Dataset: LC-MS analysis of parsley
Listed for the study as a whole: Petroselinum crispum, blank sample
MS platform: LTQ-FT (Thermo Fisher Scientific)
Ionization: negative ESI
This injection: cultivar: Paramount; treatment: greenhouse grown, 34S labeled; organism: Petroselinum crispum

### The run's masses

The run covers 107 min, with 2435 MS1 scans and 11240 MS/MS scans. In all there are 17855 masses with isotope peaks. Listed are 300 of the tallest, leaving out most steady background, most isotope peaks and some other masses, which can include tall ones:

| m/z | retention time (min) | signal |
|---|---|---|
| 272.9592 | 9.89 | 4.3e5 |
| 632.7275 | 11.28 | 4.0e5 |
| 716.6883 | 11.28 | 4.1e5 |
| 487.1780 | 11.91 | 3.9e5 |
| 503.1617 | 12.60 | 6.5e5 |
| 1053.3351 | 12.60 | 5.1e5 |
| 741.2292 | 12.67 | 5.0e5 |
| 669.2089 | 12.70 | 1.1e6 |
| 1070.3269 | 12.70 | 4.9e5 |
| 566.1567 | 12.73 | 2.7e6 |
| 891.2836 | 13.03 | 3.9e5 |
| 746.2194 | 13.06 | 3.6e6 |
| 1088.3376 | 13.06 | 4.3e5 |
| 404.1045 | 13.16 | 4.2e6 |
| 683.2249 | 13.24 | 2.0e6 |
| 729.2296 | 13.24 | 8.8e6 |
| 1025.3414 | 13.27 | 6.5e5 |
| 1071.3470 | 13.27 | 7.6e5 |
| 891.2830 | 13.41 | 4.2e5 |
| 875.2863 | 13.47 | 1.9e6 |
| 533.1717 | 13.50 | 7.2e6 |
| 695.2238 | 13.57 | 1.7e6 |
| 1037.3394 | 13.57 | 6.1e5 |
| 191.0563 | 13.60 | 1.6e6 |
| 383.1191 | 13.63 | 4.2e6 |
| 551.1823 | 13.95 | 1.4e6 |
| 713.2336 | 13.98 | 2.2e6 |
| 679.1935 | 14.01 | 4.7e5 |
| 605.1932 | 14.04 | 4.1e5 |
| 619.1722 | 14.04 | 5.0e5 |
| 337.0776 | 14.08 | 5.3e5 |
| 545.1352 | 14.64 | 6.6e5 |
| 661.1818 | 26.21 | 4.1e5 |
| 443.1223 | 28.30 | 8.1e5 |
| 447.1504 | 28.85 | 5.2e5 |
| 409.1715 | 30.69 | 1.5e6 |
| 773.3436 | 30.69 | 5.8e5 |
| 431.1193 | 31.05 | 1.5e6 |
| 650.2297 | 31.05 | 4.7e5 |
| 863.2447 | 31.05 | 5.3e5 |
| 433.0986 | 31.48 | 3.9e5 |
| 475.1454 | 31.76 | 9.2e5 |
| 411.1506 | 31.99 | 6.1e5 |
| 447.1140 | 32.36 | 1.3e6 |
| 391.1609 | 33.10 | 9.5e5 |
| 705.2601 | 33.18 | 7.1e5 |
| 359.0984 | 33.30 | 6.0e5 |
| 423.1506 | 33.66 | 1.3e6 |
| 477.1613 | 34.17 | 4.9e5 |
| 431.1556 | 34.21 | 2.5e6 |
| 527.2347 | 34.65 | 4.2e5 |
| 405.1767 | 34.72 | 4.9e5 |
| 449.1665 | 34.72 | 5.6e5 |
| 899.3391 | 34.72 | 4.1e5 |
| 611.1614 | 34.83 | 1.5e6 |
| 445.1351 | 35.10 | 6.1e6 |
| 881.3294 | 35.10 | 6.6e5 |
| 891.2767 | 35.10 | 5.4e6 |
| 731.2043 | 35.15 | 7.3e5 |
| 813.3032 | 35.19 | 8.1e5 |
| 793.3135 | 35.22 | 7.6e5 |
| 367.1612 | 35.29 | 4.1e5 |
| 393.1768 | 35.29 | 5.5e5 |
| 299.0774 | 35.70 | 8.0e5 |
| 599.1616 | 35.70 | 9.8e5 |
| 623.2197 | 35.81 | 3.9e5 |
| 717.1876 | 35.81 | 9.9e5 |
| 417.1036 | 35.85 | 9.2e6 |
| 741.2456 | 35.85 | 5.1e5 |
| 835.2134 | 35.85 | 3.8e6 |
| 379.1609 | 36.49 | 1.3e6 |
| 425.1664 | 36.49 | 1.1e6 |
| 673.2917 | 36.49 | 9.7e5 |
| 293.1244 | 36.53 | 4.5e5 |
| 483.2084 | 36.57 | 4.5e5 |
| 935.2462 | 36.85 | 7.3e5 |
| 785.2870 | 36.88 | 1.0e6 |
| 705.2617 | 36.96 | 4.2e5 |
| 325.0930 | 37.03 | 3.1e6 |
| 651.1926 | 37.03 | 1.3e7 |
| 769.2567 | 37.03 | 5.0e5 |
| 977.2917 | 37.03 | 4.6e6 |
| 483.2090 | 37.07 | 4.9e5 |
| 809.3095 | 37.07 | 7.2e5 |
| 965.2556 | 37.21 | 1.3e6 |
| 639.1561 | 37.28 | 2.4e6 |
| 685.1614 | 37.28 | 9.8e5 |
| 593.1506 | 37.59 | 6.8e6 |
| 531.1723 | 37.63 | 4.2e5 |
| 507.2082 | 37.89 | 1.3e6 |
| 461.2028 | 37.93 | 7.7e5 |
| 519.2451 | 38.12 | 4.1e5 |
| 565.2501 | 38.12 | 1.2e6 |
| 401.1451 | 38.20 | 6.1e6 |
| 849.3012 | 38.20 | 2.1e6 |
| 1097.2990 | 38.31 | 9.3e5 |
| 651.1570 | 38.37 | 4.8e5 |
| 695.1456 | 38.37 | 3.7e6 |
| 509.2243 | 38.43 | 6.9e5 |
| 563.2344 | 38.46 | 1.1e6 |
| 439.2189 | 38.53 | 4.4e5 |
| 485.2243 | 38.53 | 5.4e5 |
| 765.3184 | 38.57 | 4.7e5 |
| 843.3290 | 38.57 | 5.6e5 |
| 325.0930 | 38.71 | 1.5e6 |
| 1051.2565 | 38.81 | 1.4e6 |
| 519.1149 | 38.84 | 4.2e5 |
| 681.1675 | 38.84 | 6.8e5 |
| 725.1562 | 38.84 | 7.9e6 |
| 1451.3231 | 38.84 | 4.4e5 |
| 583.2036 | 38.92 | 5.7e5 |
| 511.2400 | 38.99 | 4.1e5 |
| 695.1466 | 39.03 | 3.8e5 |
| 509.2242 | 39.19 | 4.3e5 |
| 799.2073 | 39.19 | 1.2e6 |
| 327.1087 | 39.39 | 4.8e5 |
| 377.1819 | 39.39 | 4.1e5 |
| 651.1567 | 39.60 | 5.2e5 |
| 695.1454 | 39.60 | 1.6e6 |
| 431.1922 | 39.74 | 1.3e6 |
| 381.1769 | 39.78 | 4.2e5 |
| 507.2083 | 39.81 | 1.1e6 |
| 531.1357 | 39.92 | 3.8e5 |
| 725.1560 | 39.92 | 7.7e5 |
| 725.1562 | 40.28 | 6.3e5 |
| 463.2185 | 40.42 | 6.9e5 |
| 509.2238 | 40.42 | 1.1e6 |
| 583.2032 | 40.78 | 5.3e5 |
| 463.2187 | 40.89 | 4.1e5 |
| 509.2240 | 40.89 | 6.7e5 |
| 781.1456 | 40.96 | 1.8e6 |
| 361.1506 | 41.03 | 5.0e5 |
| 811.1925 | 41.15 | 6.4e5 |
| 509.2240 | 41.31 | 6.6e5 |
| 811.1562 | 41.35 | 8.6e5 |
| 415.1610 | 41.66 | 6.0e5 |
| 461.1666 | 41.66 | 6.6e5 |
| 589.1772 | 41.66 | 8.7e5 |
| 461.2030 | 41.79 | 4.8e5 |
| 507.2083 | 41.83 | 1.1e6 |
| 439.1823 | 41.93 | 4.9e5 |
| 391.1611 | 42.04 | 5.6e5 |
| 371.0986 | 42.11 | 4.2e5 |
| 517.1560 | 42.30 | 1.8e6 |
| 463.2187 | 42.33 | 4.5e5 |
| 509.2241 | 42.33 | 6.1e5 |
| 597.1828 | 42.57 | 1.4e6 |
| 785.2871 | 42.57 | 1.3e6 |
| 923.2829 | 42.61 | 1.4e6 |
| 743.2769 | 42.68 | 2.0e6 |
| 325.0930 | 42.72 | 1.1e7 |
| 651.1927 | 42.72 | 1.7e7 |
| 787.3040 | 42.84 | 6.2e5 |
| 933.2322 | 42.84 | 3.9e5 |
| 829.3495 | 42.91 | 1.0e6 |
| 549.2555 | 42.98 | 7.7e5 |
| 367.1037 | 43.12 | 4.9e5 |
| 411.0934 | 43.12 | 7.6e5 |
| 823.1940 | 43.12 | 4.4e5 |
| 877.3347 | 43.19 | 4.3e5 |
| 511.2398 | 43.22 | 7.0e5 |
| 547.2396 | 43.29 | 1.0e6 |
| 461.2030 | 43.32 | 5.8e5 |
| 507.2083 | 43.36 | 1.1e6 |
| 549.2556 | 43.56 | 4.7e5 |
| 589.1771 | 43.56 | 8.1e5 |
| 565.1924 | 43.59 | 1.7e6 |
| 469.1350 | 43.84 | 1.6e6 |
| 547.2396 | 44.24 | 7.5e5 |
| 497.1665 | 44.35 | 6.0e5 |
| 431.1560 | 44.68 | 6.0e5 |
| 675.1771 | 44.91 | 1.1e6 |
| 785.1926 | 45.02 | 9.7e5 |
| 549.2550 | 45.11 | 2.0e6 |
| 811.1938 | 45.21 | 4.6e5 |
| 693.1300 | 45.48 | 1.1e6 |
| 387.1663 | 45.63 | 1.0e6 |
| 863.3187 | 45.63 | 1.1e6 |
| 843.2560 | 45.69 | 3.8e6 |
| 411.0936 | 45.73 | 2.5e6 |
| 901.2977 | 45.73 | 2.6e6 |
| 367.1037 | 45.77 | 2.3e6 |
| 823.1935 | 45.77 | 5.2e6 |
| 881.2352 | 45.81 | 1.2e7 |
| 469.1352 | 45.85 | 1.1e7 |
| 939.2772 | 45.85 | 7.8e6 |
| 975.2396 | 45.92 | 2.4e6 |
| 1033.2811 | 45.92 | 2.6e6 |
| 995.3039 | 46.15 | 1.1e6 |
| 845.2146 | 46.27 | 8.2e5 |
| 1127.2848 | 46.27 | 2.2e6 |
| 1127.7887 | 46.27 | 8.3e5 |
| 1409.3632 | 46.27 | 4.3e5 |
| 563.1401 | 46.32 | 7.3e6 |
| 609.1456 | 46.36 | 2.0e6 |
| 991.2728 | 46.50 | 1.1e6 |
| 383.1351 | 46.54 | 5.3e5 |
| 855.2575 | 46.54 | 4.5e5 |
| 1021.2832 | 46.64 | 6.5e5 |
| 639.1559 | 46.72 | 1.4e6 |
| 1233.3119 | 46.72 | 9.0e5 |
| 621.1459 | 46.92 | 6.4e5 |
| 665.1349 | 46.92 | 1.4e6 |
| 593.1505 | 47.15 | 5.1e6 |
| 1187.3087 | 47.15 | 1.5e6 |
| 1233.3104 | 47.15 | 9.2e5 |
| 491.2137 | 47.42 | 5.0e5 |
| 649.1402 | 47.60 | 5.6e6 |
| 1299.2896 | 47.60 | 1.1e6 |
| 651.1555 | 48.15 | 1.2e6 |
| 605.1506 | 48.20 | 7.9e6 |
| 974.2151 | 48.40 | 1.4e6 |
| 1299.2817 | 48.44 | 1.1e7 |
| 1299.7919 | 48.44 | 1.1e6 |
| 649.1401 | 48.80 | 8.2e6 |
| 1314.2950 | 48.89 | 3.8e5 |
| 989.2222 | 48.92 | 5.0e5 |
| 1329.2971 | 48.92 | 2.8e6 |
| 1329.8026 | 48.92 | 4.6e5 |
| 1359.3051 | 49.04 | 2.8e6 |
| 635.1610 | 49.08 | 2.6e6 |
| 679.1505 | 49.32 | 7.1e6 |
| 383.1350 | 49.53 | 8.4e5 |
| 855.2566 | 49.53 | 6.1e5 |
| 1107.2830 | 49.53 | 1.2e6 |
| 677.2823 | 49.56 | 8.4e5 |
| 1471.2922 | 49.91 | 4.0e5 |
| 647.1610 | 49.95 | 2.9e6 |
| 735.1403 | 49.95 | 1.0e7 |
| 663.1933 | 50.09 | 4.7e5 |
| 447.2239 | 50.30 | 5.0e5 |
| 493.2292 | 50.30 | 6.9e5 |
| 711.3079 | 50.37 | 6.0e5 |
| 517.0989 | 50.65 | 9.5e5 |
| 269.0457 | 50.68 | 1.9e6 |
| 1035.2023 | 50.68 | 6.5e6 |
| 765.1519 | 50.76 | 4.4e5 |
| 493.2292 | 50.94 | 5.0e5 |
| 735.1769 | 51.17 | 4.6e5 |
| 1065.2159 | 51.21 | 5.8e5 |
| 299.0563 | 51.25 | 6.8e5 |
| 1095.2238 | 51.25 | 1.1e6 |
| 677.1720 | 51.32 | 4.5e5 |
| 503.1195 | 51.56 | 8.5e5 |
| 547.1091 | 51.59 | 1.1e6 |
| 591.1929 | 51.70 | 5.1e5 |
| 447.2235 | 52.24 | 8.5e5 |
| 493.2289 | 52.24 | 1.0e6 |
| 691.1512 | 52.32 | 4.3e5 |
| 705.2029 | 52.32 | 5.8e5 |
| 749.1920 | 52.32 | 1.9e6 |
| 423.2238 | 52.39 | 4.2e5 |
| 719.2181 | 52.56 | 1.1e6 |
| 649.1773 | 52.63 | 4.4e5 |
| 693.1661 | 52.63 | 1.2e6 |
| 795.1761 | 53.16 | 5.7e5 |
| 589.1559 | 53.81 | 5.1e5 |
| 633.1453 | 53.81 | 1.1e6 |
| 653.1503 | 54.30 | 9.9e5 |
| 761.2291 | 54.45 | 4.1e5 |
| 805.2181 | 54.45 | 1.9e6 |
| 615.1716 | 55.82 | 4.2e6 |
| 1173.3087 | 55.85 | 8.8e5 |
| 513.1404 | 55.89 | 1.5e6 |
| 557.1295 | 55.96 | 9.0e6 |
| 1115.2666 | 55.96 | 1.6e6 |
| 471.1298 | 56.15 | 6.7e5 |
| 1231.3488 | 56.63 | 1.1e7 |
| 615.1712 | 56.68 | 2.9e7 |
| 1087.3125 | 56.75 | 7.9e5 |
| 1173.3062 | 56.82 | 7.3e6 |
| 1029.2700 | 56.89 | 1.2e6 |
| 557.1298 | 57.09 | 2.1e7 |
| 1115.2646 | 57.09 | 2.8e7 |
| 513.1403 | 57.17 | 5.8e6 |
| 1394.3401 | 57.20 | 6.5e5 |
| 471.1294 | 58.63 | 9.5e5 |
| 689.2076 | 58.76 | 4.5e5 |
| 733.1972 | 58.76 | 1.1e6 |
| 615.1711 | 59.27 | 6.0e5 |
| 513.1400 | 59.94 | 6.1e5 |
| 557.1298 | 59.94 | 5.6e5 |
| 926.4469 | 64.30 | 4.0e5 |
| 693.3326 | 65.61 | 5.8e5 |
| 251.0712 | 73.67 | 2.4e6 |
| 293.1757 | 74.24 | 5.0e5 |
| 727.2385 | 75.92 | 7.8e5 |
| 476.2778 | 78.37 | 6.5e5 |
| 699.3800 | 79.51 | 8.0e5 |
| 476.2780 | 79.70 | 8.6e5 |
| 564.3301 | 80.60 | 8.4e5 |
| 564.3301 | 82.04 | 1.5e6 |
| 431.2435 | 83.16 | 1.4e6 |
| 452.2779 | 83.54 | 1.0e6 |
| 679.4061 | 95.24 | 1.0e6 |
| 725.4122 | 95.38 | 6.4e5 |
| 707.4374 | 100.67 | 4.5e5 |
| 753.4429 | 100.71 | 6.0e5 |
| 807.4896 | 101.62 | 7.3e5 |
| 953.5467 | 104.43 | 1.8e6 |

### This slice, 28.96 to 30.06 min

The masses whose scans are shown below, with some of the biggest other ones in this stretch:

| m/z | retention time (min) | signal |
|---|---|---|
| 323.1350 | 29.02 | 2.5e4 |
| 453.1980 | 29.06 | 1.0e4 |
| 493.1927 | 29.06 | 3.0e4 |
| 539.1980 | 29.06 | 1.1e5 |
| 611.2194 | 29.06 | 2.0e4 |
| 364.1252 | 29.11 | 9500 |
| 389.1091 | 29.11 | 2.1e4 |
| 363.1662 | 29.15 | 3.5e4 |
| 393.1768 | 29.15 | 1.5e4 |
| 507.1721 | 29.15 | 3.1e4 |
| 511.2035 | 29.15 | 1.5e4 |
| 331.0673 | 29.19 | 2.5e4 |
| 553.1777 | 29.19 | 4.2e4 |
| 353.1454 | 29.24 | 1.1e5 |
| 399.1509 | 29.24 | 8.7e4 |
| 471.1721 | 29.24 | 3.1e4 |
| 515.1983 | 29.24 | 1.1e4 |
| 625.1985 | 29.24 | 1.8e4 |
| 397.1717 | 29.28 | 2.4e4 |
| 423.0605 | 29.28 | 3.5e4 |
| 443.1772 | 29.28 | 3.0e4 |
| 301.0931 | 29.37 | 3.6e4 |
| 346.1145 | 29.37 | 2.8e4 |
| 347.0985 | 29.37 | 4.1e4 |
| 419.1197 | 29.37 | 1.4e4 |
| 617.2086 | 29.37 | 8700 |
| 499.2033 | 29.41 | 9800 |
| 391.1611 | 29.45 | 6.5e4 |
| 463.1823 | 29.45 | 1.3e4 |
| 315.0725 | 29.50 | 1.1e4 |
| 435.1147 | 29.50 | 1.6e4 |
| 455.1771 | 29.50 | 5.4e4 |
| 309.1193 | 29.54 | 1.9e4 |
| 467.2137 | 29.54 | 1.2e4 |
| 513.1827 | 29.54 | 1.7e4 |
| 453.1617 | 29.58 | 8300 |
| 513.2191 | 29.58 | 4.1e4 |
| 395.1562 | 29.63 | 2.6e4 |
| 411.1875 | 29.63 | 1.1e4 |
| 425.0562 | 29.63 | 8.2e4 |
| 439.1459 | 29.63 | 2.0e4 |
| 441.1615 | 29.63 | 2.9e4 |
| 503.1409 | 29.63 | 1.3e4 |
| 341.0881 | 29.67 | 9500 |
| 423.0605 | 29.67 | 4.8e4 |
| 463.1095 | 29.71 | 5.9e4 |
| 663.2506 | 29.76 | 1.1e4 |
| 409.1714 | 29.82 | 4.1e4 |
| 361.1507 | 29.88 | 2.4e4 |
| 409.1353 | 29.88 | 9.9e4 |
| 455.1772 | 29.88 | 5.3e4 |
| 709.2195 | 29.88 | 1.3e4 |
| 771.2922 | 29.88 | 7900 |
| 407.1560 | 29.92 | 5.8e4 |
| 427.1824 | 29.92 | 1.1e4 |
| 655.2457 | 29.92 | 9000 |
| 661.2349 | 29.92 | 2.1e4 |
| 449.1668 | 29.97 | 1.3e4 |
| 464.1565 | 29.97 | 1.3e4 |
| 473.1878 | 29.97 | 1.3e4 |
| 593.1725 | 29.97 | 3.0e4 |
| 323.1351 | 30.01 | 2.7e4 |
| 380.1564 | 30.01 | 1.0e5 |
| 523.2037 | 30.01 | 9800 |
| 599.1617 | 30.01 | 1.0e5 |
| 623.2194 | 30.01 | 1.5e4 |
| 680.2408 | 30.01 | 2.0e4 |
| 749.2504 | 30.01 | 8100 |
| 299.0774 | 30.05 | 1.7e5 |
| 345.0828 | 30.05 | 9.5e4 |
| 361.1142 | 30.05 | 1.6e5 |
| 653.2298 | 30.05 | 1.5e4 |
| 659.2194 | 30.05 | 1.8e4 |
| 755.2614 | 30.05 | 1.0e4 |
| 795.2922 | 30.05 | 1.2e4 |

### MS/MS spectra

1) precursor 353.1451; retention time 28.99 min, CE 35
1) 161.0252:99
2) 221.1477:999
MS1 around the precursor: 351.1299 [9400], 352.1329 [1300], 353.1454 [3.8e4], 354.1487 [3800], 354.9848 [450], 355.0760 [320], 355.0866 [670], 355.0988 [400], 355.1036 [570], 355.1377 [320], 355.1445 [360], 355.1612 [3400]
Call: Tentative composition C14H25O10-. This scan alone may not settle the call. Much of the strong signal is not assigned to this ion.

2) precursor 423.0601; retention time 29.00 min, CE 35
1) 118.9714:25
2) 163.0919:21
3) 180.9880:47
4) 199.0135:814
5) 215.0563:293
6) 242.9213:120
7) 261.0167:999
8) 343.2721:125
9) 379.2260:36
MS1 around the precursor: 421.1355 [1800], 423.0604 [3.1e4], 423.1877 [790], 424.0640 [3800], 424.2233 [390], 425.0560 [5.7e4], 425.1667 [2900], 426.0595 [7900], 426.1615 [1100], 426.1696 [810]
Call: Tentative formulas, best first: C19H20ClN2O3S2-, score 0.22.

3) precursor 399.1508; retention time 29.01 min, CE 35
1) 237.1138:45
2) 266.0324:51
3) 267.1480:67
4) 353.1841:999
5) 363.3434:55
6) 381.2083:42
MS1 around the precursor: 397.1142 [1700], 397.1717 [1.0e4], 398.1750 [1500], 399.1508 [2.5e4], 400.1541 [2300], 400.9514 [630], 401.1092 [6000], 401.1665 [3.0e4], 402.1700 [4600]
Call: Tentative composition C15H27O12-. This ion alone may not settle the call. Much of the strong signal is not assigned to this ion.

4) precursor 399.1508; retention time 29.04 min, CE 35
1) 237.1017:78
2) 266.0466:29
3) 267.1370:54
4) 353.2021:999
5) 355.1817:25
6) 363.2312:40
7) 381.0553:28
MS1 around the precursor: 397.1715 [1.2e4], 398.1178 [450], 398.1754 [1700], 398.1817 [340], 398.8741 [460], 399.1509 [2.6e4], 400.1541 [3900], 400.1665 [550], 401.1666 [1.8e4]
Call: Tentative composition C15H27O12-. This ion alone may not settle the call. Much of the strong signal is not assigned to this ion.

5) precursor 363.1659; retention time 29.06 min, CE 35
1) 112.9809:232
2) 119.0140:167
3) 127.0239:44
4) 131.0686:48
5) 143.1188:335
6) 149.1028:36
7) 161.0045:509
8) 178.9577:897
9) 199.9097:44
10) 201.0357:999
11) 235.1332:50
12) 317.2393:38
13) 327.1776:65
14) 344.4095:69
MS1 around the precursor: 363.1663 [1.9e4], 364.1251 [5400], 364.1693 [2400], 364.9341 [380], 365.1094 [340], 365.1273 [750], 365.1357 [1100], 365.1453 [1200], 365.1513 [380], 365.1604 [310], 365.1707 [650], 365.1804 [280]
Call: Tentative composition C16H27O9-. This ion alone may not settle the call. Much of the strong signal is not assigned to this ion.

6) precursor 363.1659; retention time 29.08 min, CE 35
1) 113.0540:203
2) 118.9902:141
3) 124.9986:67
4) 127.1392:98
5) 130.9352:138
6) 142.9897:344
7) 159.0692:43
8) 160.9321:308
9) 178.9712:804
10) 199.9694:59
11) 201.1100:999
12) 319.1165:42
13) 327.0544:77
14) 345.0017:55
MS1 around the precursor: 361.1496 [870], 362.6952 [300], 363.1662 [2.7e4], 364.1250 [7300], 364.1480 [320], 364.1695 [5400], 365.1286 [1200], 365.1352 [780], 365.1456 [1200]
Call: Tentative composition C16H27O9-. This ion alone may not settle the call. Much of the strong signal is not assigned to this ion.

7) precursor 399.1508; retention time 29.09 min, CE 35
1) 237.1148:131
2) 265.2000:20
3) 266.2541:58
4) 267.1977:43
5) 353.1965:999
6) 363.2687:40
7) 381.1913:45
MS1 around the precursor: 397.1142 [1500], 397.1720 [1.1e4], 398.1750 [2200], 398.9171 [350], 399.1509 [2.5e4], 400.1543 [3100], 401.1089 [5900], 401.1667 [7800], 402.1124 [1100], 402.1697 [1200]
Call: Tentative composition C15H27O12-. This ion alone may not settle the call. Much of the strong signal is not assigned to this ion.

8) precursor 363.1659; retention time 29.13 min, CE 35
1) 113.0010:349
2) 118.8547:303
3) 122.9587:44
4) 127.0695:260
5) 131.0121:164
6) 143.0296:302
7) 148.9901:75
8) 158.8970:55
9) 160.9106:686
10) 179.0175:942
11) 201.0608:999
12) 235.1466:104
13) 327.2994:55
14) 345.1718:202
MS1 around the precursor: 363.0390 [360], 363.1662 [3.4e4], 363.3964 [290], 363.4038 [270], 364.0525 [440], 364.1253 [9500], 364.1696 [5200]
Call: Tentative composition C16H27O9-. Much of the strong signal is not assigned to this ion.

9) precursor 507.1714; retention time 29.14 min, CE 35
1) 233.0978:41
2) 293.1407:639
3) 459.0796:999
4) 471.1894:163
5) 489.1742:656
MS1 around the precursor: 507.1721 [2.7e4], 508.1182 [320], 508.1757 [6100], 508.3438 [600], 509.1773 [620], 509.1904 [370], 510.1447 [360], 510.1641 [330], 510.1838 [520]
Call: Tentative composition C19H30F3O12-. This ion alone may not settle the call. Much of the strong signal is not assigned to this ion.

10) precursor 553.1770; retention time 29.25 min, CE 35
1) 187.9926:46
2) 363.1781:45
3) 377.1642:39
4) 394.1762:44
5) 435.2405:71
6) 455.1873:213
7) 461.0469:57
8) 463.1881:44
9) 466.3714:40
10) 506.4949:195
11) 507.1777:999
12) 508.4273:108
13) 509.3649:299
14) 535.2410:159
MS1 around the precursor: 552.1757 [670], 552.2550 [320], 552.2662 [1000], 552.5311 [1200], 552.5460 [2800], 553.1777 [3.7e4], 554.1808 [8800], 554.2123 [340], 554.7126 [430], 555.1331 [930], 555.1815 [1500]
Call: Tentative composition C22H33O16-.

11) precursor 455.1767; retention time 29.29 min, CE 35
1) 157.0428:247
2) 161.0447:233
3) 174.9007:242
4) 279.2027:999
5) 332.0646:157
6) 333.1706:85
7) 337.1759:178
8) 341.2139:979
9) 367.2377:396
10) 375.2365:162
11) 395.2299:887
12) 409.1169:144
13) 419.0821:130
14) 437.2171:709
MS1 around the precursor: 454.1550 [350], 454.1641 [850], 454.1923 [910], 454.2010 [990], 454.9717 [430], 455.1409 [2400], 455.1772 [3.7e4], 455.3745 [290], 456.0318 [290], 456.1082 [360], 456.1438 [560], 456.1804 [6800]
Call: Tentative composition C18H31O13-. This ion alone may not settle the call. Much of the strong signal is not assigned to this ion.

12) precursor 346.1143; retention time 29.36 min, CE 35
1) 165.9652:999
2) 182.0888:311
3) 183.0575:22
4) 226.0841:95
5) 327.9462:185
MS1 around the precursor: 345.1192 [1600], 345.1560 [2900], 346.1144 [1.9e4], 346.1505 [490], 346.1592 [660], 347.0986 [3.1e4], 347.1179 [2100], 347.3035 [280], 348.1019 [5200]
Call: Tentative formulas, best first: C18H21ClN3S-, score 0.40.

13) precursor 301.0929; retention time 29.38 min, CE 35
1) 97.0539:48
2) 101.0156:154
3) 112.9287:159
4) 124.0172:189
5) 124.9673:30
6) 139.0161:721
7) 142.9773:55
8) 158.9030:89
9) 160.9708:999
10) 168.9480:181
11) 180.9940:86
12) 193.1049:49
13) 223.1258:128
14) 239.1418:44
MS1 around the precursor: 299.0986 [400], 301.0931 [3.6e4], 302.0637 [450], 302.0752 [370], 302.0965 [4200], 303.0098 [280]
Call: Tentative composition C13H17O8-. This scan alone may not settle the call. Much of the strong signal is not assigned to this ion.

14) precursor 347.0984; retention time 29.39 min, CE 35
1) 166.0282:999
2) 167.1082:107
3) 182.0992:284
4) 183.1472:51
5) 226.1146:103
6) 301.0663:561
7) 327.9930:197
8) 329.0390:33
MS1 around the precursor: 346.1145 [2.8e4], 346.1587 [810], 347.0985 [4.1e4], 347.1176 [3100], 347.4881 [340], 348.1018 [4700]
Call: Tentative composition C14H19O10-. This ion alone may not settle the call. Much of the strong signal is not assigned to this ion.

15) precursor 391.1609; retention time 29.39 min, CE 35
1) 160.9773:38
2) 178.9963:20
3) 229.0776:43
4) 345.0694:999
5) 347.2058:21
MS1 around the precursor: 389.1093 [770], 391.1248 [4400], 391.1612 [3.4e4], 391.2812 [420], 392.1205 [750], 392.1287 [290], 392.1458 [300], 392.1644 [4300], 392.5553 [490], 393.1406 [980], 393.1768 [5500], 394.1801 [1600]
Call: Tentative composition C17H27O10-. This ion alone may not settle the call. Much of the strong signal is not assigned to this ion.

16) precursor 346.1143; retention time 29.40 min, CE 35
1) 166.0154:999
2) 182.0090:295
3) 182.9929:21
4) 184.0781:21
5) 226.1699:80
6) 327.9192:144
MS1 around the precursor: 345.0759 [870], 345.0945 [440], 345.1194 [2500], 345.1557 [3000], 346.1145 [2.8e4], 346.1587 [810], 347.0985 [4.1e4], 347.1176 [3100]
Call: Level 4: C14H21NO9 | [M-H]-.
Peak assignments: 182.0090 = C7H4NO5-; 166.0154 = C7H4NO4-

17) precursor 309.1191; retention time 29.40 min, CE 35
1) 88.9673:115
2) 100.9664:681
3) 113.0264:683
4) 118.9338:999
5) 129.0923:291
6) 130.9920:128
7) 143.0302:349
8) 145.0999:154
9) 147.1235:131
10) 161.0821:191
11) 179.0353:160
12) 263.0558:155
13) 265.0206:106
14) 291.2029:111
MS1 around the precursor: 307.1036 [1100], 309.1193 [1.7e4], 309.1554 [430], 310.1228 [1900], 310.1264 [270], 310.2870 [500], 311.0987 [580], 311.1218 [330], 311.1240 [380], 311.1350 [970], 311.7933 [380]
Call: Not annotated.

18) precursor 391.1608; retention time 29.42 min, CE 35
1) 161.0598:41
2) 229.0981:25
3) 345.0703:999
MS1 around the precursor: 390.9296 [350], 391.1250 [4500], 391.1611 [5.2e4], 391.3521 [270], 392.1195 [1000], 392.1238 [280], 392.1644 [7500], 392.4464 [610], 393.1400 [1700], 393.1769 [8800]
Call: Tentative composition C17H27O10-. This ion alone may not settle the call. Much of the strong signal is not assigned to this ion.

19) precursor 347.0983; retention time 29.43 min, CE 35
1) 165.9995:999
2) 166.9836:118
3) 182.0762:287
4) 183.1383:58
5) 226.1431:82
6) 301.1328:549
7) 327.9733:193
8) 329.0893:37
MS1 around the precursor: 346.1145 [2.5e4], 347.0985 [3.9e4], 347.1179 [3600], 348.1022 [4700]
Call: Tentative composition C14H19O10-. This ion alone may not settle the call. Much of the strong signal is not assigned to this ion.

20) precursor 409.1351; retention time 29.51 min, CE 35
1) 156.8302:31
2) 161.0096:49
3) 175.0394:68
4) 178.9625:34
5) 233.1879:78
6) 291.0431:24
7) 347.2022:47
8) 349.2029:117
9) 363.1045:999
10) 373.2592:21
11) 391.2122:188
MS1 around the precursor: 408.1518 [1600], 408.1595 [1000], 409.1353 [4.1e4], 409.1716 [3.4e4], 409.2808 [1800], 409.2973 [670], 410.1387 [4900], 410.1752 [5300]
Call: Tentative composition C16H25O12-. This ion alone may not settle the call. Much of the strong signal is not assigned to this ion. The spectrum may be mixed.

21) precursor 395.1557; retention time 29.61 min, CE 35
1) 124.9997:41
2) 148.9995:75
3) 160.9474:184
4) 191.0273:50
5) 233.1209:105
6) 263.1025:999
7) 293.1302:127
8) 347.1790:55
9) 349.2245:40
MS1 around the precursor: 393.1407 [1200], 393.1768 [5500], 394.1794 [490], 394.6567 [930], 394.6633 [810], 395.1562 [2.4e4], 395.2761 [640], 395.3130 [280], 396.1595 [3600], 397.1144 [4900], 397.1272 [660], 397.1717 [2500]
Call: Tentative composition C16H27O11-. This ion alone may not settle the call. Much of the strong signal is not assigned to this ion.

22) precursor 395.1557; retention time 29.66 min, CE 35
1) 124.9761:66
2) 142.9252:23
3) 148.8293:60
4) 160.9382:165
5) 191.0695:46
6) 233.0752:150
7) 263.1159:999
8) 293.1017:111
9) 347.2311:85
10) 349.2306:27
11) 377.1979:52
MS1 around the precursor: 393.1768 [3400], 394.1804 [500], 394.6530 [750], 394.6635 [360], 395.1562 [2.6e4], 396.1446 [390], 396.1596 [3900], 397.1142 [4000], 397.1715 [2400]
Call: Tentative composition C16H27O11-. This ion alone may not settle the call.

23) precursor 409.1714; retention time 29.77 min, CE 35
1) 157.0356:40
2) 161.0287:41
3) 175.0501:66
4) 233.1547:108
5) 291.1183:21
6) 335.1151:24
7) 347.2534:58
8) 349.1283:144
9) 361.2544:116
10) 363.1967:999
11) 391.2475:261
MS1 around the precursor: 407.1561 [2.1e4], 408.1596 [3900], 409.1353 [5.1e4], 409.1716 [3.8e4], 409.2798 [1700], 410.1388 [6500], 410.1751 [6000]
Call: Tentative composition C17H29O11-. This scan alone may not settle the call. Much of the strong signal is not assigned to this ion. The spectrum may be mixed.

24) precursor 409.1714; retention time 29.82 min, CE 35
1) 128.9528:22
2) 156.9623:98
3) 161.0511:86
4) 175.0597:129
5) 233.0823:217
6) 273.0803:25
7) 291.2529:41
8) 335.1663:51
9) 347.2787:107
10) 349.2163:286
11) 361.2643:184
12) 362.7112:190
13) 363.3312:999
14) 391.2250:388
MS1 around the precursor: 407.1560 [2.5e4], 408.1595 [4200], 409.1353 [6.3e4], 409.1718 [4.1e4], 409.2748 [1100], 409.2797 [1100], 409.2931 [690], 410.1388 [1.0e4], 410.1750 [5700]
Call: Tentative composition C17H29O11-. This scan alone may not settle the call. Much of the strong signal is not assigned to this ion. The spectrum may be mixed.

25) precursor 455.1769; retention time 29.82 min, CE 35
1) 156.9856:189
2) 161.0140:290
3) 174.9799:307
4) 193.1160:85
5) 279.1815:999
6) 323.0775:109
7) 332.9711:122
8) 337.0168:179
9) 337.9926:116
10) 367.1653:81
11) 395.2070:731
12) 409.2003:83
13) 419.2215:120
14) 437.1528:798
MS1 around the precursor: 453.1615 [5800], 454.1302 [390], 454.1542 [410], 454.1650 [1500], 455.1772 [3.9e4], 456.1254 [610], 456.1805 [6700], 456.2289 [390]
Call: Tentative composition C18H31O13-. This scan alone may not settle the call. Much of the strong signal is not assigned to this ion.

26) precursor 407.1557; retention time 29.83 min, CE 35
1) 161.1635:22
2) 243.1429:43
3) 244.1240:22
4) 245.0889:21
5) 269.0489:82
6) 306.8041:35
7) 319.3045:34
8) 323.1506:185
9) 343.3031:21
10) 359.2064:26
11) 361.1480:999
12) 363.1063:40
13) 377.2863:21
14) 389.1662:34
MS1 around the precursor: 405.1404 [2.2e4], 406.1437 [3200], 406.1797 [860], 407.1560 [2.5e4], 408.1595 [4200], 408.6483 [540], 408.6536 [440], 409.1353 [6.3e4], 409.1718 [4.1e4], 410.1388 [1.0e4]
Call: Tentative composition C17H27O11-. This scan alone may not settle the call.

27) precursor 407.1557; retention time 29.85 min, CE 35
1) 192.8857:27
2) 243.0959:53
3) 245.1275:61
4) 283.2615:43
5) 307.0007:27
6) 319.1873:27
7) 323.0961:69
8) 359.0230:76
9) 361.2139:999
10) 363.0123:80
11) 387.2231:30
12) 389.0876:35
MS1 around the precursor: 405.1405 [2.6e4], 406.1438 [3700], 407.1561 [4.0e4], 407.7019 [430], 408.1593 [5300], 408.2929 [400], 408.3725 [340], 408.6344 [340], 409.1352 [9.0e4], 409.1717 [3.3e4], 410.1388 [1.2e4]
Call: Tentative composition C17H27O11-. This scan alone may not settle the call. Much of the strong signal is not assigned to this ion.

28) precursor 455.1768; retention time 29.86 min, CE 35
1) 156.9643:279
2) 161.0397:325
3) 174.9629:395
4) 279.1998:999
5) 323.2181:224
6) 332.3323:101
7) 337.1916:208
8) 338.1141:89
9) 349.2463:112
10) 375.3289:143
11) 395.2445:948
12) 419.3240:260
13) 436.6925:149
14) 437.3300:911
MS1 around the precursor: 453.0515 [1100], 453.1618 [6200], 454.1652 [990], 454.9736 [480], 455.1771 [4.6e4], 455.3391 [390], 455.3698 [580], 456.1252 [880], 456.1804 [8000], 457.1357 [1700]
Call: Tentative composition C18H31O13-. This scan alone may not settle the call. Much of the strong signal is not assigned to this ion.

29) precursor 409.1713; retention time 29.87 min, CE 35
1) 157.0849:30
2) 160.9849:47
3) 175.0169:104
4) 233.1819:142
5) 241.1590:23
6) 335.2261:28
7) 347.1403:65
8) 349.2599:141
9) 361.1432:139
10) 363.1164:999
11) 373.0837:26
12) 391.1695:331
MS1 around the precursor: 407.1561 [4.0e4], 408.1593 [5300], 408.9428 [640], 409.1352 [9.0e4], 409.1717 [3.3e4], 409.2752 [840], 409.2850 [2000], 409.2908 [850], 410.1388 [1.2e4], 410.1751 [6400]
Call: Tentative composition C17H29O11-. This ion alone may not settle the call. Much of the strong signal is not assigned to this ion. The spectrum may be mixed.

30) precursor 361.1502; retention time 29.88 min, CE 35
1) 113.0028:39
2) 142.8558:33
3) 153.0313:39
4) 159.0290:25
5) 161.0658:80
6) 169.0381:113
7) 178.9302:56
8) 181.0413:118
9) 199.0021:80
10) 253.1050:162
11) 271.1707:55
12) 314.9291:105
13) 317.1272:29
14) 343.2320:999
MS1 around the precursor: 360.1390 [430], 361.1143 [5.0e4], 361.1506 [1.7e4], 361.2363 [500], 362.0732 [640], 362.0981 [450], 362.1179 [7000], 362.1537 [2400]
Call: Tentative composition C16H25O9-. This ion alone may not settle the call. Much of the strong signal is not assigned to this ion. The spectrum may be mixed.

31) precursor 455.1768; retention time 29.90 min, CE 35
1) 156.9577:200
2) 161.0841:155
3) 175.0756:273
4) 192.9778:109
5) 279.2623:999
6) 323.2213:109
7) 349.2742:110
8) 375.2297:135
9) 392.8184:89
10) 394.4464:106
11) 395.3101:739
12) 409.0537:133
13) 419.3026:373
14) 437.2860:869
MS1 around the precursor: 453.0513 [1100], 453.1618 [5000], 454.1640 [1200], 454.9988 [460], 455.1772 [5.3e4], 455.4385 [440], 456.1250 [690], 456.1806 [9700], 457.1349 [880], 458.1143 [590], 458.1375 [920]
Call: Tentative composition C18H31O13-. This scan alone may not settle the call. Much of the strong signal is not assigned to this ion.

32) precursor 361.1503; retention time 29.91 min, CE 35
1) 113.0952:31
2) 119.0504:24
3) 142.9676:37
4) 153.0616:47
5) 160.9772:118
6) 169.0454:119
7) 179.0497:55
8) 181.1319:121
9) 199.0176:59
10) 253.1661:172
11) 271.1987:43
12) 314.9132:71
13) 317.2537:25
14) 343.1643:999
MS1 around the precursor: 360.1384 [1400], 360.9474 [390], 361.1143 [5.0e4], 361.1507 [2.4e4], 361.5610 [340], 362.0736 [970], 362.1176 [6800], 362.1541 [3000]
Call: Tentative composition C16H25O9-. This ion alone may not settle the call. Much of the strong signal is not assigned to this ion. The spectrum may be mixed.

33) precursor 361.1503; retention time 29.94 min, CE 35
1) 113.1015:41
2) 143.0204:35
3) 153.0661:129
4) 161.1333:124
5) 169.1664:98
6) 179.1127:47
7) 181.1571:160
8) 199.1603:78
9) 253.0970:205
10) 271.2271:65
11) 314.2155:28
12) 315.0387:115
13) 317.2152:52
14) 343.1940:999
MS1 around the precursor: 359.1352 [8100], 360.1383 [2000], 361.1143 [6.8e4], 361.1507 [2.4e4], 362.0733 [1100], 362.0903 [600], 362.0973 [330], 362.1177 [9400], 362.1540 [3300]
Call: Tentative composition C16H25O9-. This ion alone may not settle the call. Much of the strong signal is not assigned to this ion. The spectrum may be mixed.

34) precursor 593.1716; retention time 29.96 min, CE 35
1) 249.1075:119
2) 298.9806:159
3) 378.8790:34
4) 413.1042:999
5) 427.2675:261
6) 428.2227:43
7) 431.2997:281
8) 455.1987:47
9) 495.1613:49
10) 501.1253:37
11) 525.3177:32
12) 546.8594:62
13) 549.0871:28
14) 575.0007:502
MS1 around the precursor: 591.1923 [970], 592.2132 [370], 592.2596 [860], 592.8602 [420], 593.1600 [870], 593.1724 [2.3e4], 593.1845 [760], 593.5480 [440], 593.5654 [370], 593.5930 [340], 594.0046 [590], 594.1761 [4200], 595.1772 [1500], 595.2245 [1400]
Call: Tentative composition C24H33O17-. Much of the strong signal is not assigned to this ion.

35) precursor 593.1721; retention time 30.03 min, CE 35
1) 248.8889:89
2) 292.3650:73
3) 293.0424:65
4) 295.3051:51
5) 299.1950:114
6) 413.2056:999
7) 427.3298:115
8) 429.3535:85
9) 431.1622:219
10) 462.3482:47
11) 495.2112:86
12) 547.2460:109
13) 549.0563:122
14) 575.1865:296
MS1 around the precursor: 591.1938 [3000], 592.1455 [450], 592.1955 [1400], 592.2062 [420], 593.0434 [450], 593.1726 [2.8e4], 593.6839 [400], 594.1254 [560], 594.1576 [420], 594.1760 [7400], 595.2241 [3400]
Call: Tentative formulas, best first: C32H28F3N2O4S-, score 0.26.

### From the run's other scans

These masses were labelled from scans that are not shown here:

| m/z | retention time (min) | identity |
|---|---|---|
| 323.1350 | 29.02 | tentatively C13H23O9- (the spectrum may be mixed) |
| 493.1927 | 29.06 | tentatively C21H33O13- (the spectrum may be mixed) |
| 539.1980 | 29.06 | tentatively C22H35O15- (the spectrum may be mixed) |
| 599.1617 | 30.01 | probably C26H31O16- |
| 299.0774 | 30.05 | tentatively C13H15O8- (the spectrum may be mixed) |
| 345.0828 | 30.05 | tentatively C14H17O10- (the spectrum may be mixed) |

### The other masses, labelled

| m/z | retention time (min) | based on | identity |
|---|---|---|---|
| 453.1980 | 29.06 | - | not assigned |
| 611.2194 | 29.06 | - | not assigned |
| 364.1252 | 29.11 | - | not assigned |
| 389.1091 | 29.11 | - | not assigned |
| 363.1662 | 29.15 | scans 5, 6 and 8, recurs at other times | tentatively C16H27O9- (the spectrum may be mixed) (perhaps background, or a peak's tail) |
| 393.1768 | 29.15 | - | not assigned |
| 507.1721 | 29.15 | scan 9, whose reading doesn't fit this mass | not assigned |
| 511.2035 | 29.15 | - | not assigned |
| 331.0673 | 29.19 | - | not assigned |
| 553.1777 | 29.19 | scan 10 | tentatively C22H33O16- |
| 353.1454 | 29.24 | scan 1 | tentatively C14H25O10- (the spectrum may be mixed) |
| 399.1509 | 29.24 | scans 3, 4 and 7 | tentatively C15H27O12- (the spectrum may be mixed) |
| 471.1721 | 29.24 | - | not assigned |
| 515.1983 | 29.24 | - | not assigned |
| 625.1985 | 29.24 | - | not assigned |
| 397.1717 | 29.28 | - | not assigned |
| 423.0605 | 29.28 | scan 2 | not assigned |
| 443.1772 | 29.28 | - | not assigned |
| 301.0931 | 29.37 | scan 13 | tentatively C13H17O8- (the spectrum may be mixed) |
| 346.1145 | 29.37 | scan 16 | probably C14H21NO9 [M-H]- |
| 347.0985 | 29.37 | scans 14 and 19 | tentatively C14H19O10- (the spectrum may be mixed) |
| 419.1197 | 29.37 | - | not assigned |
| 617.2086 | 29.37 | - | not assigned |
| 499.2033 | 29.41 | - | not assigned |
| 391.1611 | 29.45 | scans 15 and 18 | tentatively C17H27O10- (the spectrum may be mixed) |
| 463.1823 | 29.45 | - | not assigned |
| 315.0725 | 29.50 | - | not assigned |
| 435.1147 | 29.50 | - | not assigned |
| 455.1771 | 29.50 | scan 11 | tentatively C18H31O13- (the spectrum may be mixed) |
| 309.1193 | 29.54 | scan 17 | not assigned |
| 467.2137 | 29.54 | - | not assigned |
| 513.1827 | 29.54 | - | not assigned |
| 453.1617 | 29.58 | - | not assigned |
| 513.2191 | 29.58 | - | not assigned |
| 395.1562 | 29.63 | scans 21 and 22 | tentatively C16H27O11- (the spectrum may be mixed) |
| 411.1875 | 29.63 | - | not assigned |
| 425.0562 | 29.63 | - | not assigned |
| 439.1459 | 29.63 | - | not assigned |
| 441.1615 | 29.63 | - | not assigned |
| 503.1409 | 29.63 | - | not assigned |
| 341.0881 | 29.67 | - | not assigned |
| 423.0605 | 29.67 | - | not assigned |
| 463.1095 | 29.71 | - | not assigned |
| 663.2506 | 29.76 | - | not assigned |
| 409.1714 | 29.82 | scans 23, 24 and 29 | tentatively C17H29O11- (the spectrum may be mixed) |
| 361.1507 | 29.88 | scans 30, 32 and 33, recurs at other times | tentatively C16H25O9- (the spectrum may be mixed) (perhaps background, or a peak's tail) |
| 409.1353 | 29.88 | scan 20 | tentatively C16H25O12- (the spectrum may be mixed) |
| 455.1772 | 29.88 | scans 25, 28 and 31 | tentatively C18H31O13- (the spectrum may be mixed) |
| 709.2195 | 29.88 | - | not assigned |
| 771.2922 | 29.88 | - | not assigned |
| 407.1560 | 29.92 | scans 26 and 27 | tentatively C17H27O11- |
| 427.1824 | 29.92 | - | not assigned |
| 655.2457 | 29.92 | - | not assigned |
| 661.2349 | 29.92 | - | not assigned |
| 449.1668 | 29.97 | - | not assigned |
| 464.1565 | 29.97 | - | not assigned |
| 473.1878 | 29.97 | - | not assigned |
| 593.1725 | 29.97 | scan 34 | tentatively C24H33O17- (the spectrum may be mixed) |
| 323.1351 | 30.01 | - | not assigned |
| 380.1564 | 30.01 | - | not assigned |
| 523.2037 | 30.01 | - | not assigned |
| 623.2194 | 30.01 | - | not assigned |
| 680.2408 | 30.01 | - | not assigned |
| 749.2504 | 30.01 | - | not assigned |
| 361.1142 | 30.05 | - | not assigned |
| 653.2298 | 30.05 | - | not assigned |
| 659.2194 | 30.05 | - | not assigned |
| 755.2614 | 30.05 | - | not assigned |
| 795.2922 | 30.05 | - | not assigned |